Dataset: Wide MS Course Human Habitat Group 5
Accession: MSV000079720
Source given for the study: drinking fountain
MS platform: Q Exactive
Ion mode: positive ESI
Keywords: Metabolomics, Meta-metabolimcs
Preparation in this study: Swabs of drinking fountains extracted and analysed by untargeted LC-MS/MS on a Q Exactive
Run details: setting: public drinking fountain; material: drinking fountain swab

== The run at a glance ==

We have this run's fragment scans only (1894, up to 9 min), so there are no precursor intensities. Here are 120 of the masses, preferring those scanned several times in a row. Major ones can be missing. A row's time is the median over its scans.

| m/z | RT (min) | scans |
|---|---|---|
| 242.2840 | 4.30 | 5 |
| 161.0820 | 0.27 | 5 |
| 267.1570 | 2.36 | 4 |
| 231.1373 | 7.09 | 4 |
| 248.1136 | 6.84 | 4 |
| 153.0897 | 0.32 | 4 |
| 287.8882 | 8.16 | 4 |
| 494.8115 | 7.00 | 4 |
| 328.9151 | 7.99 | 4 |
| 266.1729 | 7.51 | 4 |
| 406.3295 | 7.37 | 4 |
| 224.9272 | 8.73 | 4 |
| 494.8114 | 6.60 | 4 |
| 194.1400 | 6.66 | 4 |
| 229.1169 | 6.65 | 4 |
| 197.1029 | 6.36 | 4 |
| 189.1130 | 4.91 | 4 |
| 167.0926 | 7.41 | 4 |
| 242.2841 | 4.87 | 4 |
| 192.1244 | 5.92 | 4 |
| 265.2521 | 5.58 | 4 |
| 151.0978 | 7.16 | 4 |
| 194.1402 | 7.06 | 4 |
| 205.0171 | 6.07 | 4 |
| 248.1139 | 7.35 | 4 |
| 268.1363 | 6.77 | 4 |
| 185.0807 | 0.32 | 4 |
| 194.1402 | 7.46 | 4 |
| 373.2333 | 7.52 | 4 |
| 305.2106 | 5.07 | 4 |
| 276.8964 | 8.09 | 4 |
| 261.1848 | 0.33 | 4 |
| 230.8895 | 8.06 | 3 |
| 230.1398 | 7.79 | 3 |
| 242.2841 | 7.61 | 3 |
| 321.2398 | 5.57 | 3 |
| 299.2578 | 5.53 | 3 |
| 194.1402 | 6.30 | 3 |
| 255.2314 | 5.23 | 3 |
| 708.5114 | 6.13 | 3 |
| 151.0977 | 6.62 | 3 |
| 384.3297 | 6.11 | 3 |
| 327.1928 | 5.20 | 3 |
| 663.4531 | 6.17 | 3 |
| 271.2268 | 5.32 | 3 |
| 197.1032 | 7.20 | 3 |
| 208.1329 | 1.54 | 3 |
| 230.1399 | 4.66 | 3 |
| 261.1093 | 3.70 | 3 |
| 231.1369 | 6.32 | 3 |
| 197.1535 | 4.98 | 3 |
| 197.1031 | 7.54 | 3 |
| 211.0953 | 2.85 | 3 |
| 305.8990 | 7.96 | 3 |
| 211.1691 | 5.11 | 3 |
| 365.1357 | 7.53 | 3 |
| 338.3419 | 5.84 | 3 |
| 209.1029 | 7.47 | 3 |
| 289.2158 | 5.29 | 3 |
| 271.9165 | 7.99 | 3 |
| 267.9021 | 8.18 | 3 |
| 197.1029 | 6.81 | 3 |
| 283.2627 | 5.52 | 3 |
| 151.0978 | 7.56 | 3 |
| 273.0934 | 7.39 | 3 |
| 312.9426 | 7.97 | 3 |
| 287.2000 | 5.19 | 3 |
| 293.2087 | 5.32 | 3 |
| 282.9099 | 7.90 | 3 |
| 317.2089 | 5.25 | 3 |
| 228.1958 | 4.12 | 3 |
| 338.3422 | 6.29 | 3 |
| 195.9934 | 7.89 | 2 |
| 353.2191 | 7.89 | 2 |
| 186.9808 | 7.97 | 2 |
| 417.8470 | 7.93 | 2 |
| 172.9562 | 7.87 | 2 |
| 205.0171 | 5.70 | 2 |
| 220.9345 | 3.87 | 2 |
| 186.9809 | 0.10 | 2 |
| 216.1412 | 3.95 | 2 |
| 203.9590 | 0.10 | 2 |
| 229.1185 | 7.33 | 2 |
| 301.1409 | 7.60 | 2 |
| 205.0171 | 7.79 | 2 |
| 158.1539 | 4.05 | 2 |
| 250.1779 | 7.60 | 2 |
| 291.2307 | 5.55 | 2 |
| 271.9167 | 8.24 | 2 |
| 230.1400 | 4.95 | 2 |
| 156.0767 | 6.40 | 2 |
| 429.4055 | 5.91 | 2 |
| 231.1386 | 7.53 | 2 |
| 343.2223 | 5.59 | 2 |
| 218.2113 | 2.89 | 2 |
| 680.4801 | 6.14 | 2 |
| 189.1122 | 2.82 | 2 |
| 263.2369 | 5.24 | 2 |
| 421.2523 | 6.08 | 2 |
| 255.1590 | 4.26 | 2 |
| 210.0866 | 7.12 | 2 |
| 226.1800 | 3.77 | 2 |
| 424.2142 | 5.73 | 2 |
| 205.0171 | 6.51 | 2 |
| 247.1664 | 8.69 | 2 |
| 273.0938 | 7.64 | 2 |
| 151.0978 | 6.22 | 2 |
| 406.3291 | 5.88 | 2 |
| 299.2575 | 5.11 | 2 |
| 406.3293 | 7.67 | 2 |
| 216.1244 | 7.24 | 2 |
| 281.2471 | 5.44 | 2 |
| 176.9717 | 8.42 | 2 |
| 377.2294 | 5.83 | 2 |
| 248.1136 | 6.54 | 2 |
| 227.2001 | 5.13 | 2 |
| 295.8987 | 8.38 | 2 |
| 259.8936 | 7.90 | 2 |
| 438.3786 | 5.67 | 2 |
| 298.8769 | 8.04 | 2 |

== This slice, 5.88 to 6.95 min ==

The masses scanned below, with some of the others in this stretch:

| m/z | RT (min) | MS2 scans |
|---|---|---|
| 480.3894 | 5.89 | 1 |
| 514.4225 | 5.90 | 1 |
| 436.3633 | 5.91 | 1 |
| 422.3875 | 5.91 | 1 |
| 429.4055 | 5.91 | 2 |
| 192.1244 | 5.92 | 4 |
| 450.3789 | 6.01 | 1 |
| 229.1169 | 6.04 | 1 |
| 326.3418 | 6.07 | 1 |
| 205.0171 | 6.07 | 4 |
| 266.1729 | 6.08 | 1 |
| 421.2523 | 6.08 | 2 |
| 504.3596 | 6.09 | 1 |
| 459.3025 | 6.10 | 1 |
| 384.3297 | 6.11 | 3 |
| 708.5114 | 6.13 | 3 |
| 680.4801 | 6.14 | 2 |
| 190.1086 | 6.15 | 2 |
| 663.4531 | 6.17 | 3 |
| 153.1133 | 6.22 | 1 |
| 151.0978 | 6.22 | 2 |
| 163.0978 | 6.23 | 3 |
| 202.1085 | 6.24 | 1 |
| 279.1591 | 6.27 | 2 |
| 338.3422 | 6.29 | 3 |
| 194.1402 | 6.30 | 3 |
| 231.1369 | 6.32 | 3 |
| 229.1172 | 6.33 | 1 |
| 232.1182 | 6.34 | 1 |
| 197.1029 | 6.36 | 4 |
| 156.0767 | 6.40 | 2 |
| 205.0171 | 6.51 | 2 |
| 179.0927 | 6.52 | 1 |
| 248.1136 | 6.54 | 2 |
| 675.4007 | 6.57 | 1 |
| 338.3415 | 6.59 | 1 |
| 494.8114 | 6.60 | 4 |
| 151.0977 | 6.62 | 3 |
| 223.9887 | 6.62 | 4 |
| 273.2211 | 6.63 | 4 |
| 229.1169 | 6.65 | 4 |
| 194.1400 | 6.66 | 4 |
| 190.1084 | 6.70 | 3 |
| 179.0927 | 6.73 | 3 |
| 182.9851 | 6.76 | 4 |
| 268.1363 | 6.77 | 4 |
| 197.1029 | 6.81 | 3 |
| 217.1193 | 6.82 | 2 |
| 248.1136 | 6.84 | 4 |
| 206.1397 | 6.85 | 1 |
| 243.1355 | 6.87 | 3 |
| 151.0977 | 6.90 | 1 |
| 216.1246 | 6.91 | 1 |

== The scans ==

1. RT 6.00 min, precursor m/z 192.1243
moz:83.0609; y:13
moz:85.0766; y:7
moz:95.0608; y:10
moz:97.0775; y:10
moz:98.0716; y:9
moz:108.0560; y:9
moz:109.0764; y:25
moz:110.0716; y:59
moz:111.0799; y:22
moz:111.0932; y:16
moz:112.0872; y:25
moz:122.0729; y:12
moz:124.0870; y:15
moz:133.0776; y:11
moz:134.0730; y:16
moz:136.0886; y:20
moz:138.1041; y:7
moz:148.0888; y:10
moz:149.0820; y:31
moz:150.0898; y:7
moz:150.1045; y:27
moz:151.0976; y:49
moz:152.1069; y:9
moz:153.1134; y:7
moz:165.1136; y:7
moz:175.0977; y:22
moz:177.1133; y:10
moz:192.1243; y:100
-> Composition C9H14N5+; not identified further.
Assigned peaks:
- 83.0609 C4H7N2+
- 85.0766 C4H9N2+
- 95.0608 C5H7N2+ (C4H7N3 lost)
- 98.0716 C4H8N3+ (C5H6N2 lost)
- 108.0560 C5H6N3+ (C4H8N2 lost)
- 109.0764 C6H9N2+ (C3H5N3 lost)
- 110.0716 C5H8N3+ (C4H6N2 lost)
- 112.0872 C5H10N3+ (C4H4N2 lost)
- 124.0870 C6H10N3+ (C3H4N2 lost)
- 149.0820 C7H9N4+ (C2H5N lost)
- 150.0898 C7H10N4+•
- 151.0976 C7H11N4+ (C2H3N lost)
- 152.1069 C7H12N4+•
- 153.1134 C7H13N4+ (C2HN lost)
- 165.1136 C8H13N4+ (HCN lost)
- 175.0977 C9H11N4+ (NH3 lost)
- 192.1243 precursor

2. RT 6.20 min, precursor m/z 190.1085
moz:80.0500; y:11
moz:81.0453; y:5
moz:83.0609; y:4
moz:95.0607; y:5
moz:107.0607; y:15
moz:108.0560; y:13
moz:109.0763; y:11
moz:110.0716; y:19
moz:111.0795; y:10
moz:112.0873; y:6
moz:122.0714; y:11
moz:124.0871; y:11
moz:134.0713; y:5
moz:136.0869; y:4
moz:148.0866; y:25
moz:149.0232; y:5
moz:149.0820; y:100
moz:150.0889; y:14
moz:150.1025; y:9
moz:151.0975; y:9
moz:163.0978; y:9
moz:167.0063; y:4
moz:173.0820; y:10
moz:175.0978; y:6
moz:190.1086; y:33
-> Composition C9H12N5+; not identified further.
Assigned peaks:
- 80.0500 C5H6N+
- 81.0453 C4H5N2+
- 83.0609 C4H7N2+
- 95.0607 C5H7N2+ (C4H5N3 lost)
- 107.0607 C6H7N2+ (C3H5N3 lost)
- 108.0560 C5H6N3+ (C4H6N2 lost)
- 109.0763 C6H9N2+ (C3H3N3 lost)
- 110.0716 C5H8N3+ (C4H4N2 lost)
- 112.0873 C5H10N3+ (C4H2N2 lost)
- 122.0714 C6H8N3+ (C3H4N2 lost)
- 124.0871 C6H10N3+ (C3H2N2 lost)
- 134.0713 C7H8N3+ (C2H4N2 lost)
- 136.0869 C7H10N3+ (C2H2N2 lost)
- 148.0866 C8H10N3+ (CH2N2 lost)
- 149.0820 C7H9N4+ (C2H3N lost)
- 150.1025 C8H12N3+ (CN2 lost)
- 151.0975 C7H11N4+ (C2HN lost)
- 163.0978 C8H11N4+ (HCN lost)
- 173.0820 C9H9N4+ (NH3 lost)
- 190.1086 precursor

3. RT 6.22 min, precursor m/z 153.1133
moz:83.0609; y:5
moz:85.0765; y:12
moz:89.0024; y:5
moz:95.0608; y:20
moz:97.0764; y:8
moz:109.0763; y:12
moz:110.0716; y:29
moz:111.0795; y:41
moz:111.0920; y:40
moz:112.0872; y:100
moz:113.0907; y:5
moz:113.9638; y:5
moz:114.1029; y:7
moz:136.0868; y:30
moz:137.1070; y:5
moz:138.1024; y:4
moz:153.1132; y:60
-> Composition C7H13N4+; not identified further.
Assigned peaks:
- 83.0609 C4H7N2+ (C3H6N2 lost)
- 85.0765 C4H9N2+ (C3H4N2 lost)
- 95.0608 C5H7N2+ (C2H6N2 lost)
- 97.0764 C5H9N2+ (C2H4N2 lost)
- 109.0763 C6H9N2+ (CH4N2 lost)
- 110.0716 C5H8N3+ (C2H5N lost)
- 111.0920 C6H11N2+ (CH2N2 lost)
- 112.0872 C5H10N3+ (C2H3N lost)
- 114.1029 C5H12N3+ (C2HN lost)
- 136.0868 C7H10N3+ (NH3 lost)
- 153.1132 precursor

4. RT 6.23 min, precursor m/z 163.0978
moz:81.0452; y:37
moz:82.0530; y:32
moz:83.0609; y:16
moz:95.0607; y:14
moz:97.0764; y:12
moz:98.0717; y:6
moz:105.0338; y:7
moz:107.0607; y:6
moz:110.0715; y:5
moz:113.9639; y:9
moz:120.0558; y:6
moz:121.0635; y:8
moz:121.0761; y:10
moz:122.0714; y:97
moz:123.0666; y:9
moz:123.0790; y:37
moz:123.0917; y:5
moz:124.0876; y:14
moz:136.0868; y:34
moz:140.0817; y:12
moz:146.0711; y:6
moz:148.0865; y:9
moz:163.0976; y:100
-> Composition C8H11N4+; not identified further.
Assigned peaks:
- 81.0452 C4H5N2+ (C4H6N2 lost)
- 83.0609 C4H7N2+ (C4H4N2 lost)
- 95.0607 C5H7N2+ (C3H4N2 lost)
- 97.0764 C5H9N2+ (C3H2N2 lost)
- 98.0717 C4H8N3+ (C4H3N lost)
- 107.0607 C6H7N2+ (C2H4N2 lost)
- 110.0715 C5H8N3+ (C3H3N lost)
- 120.0558 C6H6N3+ (C2H5N lost)
- 121.0761 C7H9N2+ (CH2N2 lost)
- 122.0714 C6H8N3+ (C2H3N lost)
- 123.0666 C5H7N4+ (C3H4 lost)
- 123.0790 C6H9N3+•
- 123.0917 C7H11N2+ (CN2 lost)
- 124.0876 C6H10N3+ (C2HN lost)
- 136.0868 C7H10N3+ (HCN lost)
- 146.0711 C8H8N3+ (NH3 lost)
- 163.0976 precursor

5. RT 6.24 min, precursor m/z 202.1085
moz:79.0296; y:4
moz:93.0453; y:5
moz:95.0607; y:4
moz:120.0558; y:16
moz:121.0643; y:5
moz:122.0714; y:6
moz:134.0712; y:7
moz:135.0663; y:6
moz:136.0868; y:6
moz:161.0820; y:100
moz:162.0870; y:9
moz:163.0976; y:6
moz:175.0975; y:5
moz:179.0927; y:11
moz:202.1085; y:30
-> Composition C10H12N5+; not identified further.
Assigned peaks:
- 79.0296 C4H3N2+
- 93.0453 C5H5N2+
- 95.0607 C5H7N2+
- 120.0558 C6H6N3+ (C4H6N2 lost)
- 122.0714 C6H8N3+ (C4H4N2 lost)
- 134.0712 C7H8N3+ (C3H4N2 lost)
- 135.0663 C6H7N4+ (C4H5N lost)
- 136.0868 C7H10N3+ (C3H2N2 lost)
- 161.0820 C8H9N4+ (C2H3N lost)
- 163.0976 C8H11N4+ (C2HN lost)
- 175.0975 C9H11N4+ (HCN lost)
- 202.1085 precursor

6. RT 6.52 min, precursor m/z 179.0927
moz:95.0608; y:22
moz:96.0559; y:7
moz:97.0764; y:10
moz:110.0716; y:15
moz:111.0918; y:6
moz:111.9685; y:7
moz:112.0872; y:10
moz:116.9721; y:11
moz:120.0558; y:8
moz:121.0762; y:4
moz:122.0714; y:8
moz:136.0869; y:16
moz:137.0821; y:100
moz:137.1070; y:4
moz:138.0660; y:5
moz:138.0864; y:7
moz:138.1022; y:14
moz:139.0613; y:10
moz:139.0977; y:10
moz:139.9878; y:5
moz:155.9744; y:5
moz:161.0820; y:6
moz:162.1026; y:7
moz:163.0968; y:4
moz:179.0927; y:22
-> Composition C8H11N4O+; not identified further.
Assigned peaks:
- 95.0608 C5H7N2+ (C3H4N2O lost)
- 96.0559 C4H6N3+ (C4H5NO lost)
- 97.0764 C5H9N2+ (C3H2N2O lost)
- 110.0716 C5H8N3+ (C3H3NO lost)
- 111.0918 C6H11N2+ (C2N2O lost)
- 112.0872 C5H10N3+ (C3HNO lost)
- 120.0558 C6H6N3+ (C2H5NO lost)
- 121.0762 C7H9N2+ (CH2N2O lost)
- 122.0714 C6H8N3+ (C2H3NO lost)
- 136.0869 C7H10N3+ (HNCO lost)
- 137.0821 C6H9N4+ (C2H2O lost)
- 138.0660 C6H8N3O+ (C2H3N lost)
- 139.0613 C5H7N4O+ (C3H4 lost)
- 161.0820 C8H9N4+ (H2O lost)
- 179.0927 precursor

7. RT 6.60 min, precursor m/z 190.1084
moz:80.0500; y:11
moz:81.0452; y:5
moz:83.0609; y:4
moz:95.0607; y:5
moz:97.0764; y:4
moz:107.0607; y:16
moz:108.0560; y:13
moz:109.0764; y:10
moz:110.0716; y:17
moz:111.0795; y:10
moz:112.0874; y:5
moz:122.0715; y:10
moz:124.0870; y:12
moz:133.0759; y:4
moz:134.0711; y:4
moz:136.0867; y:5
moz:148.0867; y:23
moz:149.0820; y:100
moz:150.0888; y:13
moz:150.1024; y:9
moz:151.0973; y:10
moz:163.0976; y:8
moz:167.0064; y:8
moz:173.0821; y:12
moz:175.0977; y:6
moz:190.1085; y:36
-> Composition C9H12N5+; not identified further.
Assigned peaks:
- 80.0500 C5H6N+
- 81.0452 C4H5N2+
- 83.0609 C4H7N2+
- 95.0607 C5H7N2+ (C4H5N3 lost)
- 97.0764 C5H9N2+ (C4H3N3 lost)
- 107.0607 C6H7N2+ (C3H5N3 lost)
- 108.0560 C5H6N3+ (C4H6N2 lost)
- 109.0764 C6H9N2+ (C3H3N3 lost)
- 110.0716 C5H8N3+ (C4H4N2 lost)
- 112.0874 C5H10N3+ (C4H2N2 lost)
- 122.0715 C6H8N3+ (C3H4N2 lost)
- 124.0870 C6H10N3+ (C3H2N2 lost)
- 133.0759 C8H9N2+ (CH3N3 lost)
- 134.0711 C7H8N3+ (C2H4N2 lost)
- 136.0867 C7H10N3+ (C2H2N2 lost)
- 148.0867 C8H10N3+ (CH2N2 lost)
- 149.0820 C7H9N4+ (C2H3N lost)
- 150.1024 C8H12N3+ (CN2 lost)
- 151.0973 C7H11N4+ (C2HN lost)
- 163.0976 C8H11N4+ (HCN lost)
- 173.0821 C9H9N4+ (NH3 lost)
- 190.1085 precursor

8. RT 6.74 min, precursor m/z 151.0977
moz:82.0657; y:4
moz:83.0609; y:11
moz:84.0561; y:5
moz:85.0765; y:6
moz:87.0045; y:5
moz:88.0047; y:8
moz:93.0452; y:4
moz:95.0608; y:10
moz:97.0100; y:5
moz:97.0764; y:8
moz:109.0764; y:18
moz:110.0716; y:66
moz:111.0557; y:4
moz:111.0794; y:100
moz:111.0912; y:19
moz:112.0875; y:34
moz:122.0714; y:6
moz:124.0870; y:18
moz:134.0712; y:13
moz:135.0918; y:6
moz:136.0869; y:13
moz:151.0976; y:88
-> Composition C7H11N4+; not identified further. May be an in-source fragment.
Assigned peaks:
- 82.0657 C5H8N+ (C2H3N3 lost)
- 83.0609 C4H7N2+ (C3H4N2 lost)
- 84.0561 C3H6N3+ (C4H5N lost)
- 85.0765 C4H9N2+ (C3H2N2 lost)
- 93.0452 C5H5N2+ (C2H6N2 lost)
- 95.0608 C5H7N2+ (C2H4N2 lost)
- 97.0764 C5H9N2+ (C2H2N2 lost)
- 109.0764 C6H9N2+ (CH2N2 lost)
- 110.0716 C5H8N3+ (C2H3N lost)
- 111.0912 C6H11N2+ (CN2 lost)
- 112.0875 C5H10N3+ (C2HN lost)
- 122.0714 C6H8N3+ (CH3N lost)
- 124.0870 C6H10N3+ (HCN lost)
- 134.0712 C7H8N3+ (NH3 lost)
- 151.0976 precursor

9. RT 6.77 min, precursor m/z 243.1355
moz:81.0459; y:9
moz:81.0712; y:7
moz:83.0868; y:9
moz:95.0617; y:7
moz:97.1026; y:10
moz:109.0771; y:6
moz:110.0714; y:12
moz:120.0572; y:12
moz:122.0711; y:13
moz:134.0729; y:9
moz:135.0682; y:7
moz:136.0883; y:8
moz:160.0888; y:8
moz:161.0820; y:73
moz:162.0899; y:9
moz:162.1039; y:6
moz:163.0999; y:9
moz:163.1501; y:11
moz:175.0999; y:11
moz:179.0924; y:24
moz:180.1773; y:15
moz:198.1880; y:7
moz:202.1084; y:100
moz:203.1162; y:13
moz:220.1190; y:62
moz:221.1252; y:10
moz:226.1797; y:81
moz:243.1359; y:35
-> Composition C12H15N6+; not identified further. This ion alone may not settle the call.

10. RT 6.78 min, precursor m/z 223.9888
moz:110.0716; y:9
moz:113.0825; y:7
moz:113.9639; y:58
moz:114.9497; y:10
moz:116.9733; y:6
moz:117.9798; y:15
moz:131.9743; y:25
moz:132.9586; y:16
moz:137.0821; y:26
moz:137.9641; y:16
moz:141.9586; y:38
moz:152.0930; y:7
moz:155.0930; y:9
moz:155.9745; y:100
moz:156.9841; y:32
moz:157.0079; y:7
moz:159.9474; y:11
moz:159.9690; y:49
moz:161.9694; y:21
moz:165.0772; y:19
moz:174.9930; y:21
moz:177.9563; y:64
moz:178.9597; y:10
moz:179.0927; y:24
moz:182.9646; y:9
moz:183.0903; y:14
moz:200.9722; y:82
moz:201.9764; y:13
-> Likely inorganic or metal-containing ion.

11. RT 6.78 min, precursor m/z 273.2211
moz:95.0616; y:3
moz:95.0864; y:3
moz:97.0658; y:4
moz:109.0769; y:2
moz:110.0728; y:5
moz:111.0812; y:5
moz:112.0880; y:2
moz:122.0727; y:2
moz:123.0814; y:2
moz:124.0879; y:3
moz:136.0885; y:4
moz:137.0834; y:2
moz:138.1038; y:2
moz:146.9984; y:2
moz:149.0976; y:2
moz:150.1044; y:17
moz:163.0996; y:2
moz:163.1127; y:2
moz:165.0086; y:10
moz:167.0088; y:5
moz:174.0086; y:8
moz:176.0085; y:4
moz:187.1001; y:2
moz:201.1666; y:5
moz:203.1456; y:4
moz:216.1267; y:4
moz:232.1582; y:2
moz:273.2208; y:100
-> Fragments with one fitting formula: 163.1127 C11H15O+, 123.0814 C8H11O+, 111.0812 C7H11O+, 95.0864 C7H11+. No formula scored well. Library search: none.

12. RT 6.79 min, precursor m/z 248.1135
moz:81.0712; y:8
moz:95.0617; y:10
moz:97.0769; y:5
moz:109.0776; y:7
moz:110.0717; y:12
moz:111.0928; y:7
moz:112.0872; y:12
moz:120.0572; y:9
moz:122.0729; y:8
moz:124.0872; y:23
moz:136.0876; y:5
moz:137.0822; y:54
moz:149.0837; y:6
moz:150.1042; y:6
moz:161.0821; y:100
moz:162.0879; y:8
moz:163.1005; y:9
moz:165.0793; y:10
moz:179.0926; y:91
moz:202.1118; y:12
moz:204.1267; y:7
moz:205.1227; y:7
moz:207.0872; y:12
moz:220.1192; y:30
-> Losses from the precursor: CO to 220.1192. Fragments with one fitting formula: 136.0876 C7H10N3+, 124.0872 C6H10N3+, 112.0872 C5H10N3+, 110.0717 C5H8N3+. No formula scored well. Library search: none.

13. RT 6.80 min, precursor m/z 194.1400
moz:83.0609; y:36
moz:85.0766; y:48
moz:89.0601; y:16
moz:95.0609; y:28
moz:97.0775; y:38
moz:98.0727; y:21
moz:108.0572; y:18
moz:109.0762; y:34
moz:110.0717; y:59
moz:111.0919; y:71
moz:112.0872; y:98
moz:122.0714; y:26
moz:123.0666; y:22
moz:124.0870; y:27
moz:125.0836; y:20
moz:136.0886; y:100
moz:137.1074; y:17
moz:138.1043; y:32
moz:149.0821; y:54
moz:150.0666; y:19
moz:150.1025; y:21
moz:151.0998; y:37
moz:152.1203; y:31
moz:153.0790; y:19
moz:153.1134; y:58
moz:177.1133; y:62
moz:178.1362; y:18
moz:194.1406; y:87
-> Composition C9H16N5+; not identified further.
Assigned peaks:
- 83.0609 C4H7N2+
- 85.0766 C4H9N2+
- 95.0609 C5H7N2+ (C4H9N3 lost)
- 109.0762 C6H9N2+ (C3H7N3 lost)
- 110.0717 C5H8N3+ (C4H8N2 lost)
- 111.0919 C6H11N2+ (C3H5N3 lost)
- 112.0872 C5H10N3+ (C4H6N2 lost)
- 122.0714 C6H8N3+ (C3H8N2 lost)
- 123.0666 C5H7N4+ (C4H9N lost)
- 124.0870 C6H10N3+ (C3H6N2 lost)
- 137.1074 C8H13N2+ (CH3N3 lost)
- 149.0821 C7H9N4+ (C2H7N lost)
- 150.1025 C8H12N3+ (CH4N2 lost)
- 153.1134 C7H13N4+ (C2H3N lost)
- 194.1406 precursor

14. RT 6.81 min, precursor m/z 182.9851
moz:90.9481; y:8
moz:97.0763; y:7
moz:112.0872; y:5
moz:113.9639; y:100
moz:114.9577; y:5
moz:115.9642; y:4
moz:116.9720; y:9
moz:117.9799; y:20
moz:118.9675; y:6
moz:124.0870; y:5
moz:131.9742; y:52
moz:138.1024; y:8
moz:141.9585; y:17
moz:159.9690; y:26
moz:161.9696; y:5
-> Likely inorganic or metal-containing ion.

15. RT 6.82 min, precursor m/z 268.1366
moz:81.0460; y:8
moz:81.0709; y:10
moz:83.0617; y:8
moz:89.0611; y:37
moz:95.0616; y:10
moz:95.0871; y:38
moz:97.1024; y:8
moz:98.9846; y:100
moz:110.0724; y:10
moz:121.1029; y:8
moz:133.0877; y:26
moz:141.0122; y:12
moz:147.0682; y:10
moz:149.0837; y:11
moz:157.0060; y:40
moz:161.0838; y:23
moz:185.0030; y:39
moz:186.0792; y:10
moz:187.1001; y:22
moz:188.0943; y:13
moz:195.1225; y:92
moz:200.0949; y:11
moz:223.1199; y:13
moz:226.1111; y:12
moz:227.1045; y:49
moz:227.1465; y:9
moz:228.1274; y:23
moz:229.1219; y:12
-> No formula scored well. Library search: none.

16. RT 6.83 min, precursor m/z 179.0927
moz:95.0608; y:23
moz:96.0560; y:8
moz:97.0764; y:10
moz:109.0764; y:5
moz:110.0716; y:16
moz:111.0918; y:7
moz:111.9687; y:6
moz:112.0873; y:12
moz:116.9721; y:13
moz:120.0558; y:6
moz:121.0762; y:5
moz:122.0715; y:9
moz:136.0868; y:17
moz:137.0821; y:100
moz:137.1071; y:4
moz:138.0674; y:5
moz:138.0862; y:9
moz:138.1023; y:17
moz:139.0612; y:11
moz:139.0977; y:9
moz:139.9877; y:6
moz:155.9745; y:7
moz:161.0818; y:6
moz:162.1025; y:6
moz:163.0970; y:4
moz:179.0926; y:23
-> C8H11N4O+; most likely C8H10N4O as [M+H]+. No structure assigned.
Assigned peaks:
- 95.0608 C5H7N2+ (C3H4N2O lost)
- 96.0560 C4H6N3+ (C4H5NO lost)
- 97.0764 C5H9N2+ (C3H2N2O lost)
- 109.0764 C6H9N2+ (C2H2N2O lost)
- 110.0716 C5H8N3+ (C3H3NO lost)
- 111.0918 C6H11N2+ (C2N2O lost)
- 112.0873 C5H10N3+ (C3HNO lost)
- 120.0558 C6H6N3+ (C2H5NO lost)
- 121.0762 C7H9N2+ (CH2N2O lost)
- 122.0715 C6H8N3+ (C2H3NO lost)
- 136.0868 C7H10N3+ (HNCO lost)
- 137.0821 C6H9N4+ (C2H2O lost)
- 138.0674 C6H8N3O+ (C2H3N lost)
- 139.0612 C5H7N4O+ (C3H4 lost)
- 161.0818 C8H9N4+ (H2O lost)
- 179.0926 precursor

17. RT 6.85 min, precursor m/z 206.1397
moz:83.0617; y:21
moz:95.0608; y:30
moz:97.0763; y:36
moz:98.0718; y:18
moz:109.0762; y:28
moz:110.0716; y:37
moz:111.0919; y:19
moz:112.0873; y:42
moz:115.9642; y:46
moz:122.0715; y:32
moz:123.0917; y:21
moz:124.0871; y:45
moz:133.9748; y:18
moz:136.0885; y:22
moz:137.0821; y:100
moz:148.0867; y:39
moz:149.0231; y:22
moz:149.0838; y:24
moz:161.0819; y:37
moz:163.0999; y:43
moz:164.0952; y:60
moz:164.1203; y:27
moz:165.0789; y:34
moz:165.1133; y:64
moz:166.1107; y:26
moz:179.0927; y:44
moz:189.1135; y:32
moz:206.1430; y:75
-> Losses from the precursor: NH3 to 189.1135, C2H7N to 161.0819. Fragments with one fitting formula: 124.0871 C6H10N3+, 123.0917 C7H11N2+, 122.0715 C6H8N3+, 112.0873 C5H10N3+, 111.0919 C6H11N2+, 110.0716 C5H8N3+, 109.0762 C6H9N2+, 98.0718 C4H8N3+, 97.0763 C5H9N2+, 95.0608 C5H7N2+. Possible markers: 110.0716 (histidine immonium). No formula scored well. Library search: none.

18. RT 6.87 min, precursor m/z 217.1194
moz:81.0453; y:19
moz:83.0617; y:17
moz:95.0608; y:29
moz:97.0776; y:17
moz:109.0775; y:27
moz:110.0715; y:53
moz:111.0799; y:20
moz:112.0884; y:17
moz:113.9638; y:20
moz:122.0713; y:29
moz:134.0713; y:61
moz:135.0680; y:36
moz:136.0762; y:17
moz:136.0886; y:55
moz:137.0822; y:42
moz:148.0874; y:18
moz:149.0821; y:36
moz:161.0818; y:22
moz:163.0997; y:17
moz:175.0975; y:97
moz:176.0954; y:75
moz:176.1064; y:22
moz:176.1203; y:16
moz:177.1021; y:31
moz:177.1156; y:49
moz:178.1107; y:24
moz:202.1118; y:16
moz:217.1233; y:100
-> Fragments with one fitting formula: 148.0874 C8H10N3+, 134.0713 C7H8N3+, 122.0713 C6H8N3+, 110.0715 C5H8N3+, 95.0608 C5H7N2+, 81.0453 C4H5N2+. Possible markers: 110.0715 (histidine immonium). No formula scored well. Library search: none.

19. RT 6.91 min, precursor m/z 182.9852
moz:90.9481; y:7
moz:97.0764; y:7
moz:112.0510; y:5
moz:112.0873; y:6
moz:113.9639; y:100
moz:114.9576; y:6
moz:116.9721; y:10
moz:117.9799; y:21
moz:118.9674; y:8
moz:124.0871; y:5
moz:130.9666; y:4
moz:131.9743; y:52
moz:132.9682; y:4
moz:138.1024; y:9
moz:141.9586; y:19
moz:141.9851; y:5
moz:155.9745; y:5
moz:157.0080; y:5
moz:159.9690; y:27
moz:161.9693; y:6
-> Likely inorganic or metal-containing ion.

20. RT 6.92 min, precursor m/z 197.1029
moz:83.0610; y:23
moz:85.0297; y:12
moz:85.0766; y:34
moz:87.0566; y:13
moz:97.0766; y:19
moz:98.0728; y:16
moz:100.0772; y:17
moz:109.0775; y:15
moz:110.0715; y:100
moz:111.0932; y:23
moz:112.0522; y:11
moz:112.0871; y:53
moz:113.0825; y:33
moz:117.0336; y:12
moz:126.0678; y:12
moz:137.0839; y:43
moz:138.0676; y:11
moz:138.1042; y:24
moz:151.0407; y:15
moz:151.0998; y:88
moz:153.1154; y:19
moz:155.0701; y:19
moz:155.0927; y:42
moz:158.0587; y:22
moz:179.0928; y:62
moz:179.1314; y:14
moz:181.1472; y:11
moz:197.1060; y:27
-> C8H13N4O2+; most likely C8H12N4O2 as [M+H]+. No structure assigned.
Assigned peaks:
- 83.0610 C4H7N2+
- 85.0766 C4H9N2+
- 97.0766 C5H9N2+
- 110.0715 C5H8N3+ (C3H5NO2 lost)
- 112.0871 C5H10N3+ (C3H3NO2 lost)
- 113.0825 C4H9N4+ (C4H4O2 lost)
- 155.0701 C6H9N3O2+•
- 155.0927 C6H11N4O+ (C2H2O lost)
- 179.0928 C8H11N4O+ (H2O lost)
- 197.1060 precursor
Structure candidates for C8H12N4O2 [M+H]+, most likely first:
- 2-acetamido-3-(1H-imidazol-5-yl)propanamide, CC(=O)NC(Cc1cnc[nH]1)C(N)=O: 0.09
- N-acetyl-2-amino-3-(1H-imidazol-5-yl)propanamide, CC(=O)NC(=O)C(N)Cc1cnc[nH]1: 0.06
- CC(=N)NC(Cc1cnc[nH]1)C(=O)O (in silico): 0.03
- something else: 0.82

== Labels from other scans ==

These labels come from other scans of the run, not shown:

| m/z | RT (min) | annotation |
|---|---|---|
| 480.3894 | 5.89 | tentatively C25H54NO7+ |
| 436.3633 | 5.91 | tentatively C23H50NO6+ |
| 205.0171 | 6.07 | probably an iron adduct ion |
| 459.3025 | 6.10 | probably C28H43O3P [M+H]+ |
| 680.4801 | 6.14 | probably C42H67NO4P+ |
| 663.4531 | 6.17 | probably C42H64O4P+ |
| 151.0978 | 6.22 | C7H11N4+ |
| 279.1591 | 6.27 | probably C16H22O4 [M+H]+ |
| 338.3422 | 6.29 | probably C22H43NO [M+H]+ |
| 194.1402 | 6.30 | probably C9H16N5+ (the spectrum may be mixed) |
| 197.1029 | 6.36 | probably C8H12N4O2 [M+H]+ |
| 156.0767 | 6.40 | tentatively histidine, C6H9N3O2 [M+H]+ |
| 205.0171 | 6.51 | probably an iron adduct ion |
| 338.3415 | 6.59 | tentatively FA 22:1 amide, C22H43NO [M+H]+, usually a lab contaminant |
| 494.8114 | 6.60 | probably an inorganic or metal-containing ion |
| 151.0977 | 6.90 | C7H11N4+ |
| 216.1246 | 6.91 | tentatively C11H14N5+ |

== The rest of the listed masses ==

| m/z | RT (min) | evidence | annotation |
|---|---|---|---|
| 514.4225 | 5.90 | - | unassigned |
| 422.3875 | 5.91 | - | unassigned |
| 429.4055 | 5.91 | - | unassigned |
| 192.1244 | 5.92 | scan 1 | C9H14N5+ |
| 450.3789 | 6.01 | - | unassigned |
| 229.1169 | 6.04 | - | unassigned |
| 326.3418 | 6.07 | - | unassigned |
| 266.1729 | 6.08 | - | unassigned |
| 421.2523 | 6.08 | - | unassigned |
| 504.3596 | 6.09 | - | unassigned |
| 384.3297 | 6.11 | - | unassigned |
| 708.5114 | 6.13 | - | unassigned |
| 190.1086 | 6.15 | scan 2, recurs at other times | C9H12N5+ (perhaps background, or a peak's tail) |
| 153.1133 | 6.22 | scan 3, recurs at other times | C7H13N4+ (perhaps background, or a peak's tail) |
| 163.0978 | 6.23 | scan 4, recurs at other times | C8H11N4+ (perhaps background, or a peak's tail) |
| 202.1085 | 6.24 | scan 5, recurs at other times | C10H12N5+ (perhaps background, or a peak's tail) |
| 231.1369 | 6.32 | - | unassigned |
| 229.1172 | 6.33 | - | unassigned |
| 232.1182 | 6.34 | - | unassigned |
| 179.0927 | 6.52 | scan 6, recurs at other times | C8H11N4O+ (perhaps background, or a peak's tail) |
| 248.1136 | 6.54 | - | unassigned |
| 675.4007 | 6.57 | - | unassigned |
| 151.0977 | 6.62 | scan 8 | C7H11N4+ |
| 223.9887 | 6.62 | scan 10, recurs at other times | probably an inorganic or metal-containing ion (perhaps background, or a peak's tail) |
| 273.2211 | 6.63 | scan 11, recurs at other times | unassigned (perhaps background, or a peak's tail) |
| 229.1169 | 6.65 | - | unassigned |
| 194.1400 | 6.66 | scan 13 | C9H16N5+ |
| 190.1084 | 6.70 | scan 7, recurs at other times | C9H12N5+ (perhaps background, or a peak's tail) |
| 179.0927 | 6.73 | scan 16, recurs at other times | probably C8H10N4O [M+H]+ (perhaps background, or a peak's tail) |
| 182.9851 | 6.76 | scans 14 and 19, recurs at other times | probably an inorganic or metal-containing ion (perhaps background, or a peak's tail) |
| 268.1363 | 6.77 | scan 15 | unassigned |
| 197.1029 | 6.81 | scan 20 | probably C8H12N4O2 [M+H]+ |
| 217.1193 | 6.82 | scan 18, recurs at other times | unassigned (perhaps background, or a peak's tail) |
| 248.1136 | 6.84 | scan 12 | unassigned |
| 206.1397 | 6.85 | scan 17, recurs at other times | unassigned (perhaps background, or a peak's tail) |
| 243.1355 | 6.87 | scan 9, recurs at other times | probably C12H15N6+ (perhaps background, or a peak's tail) |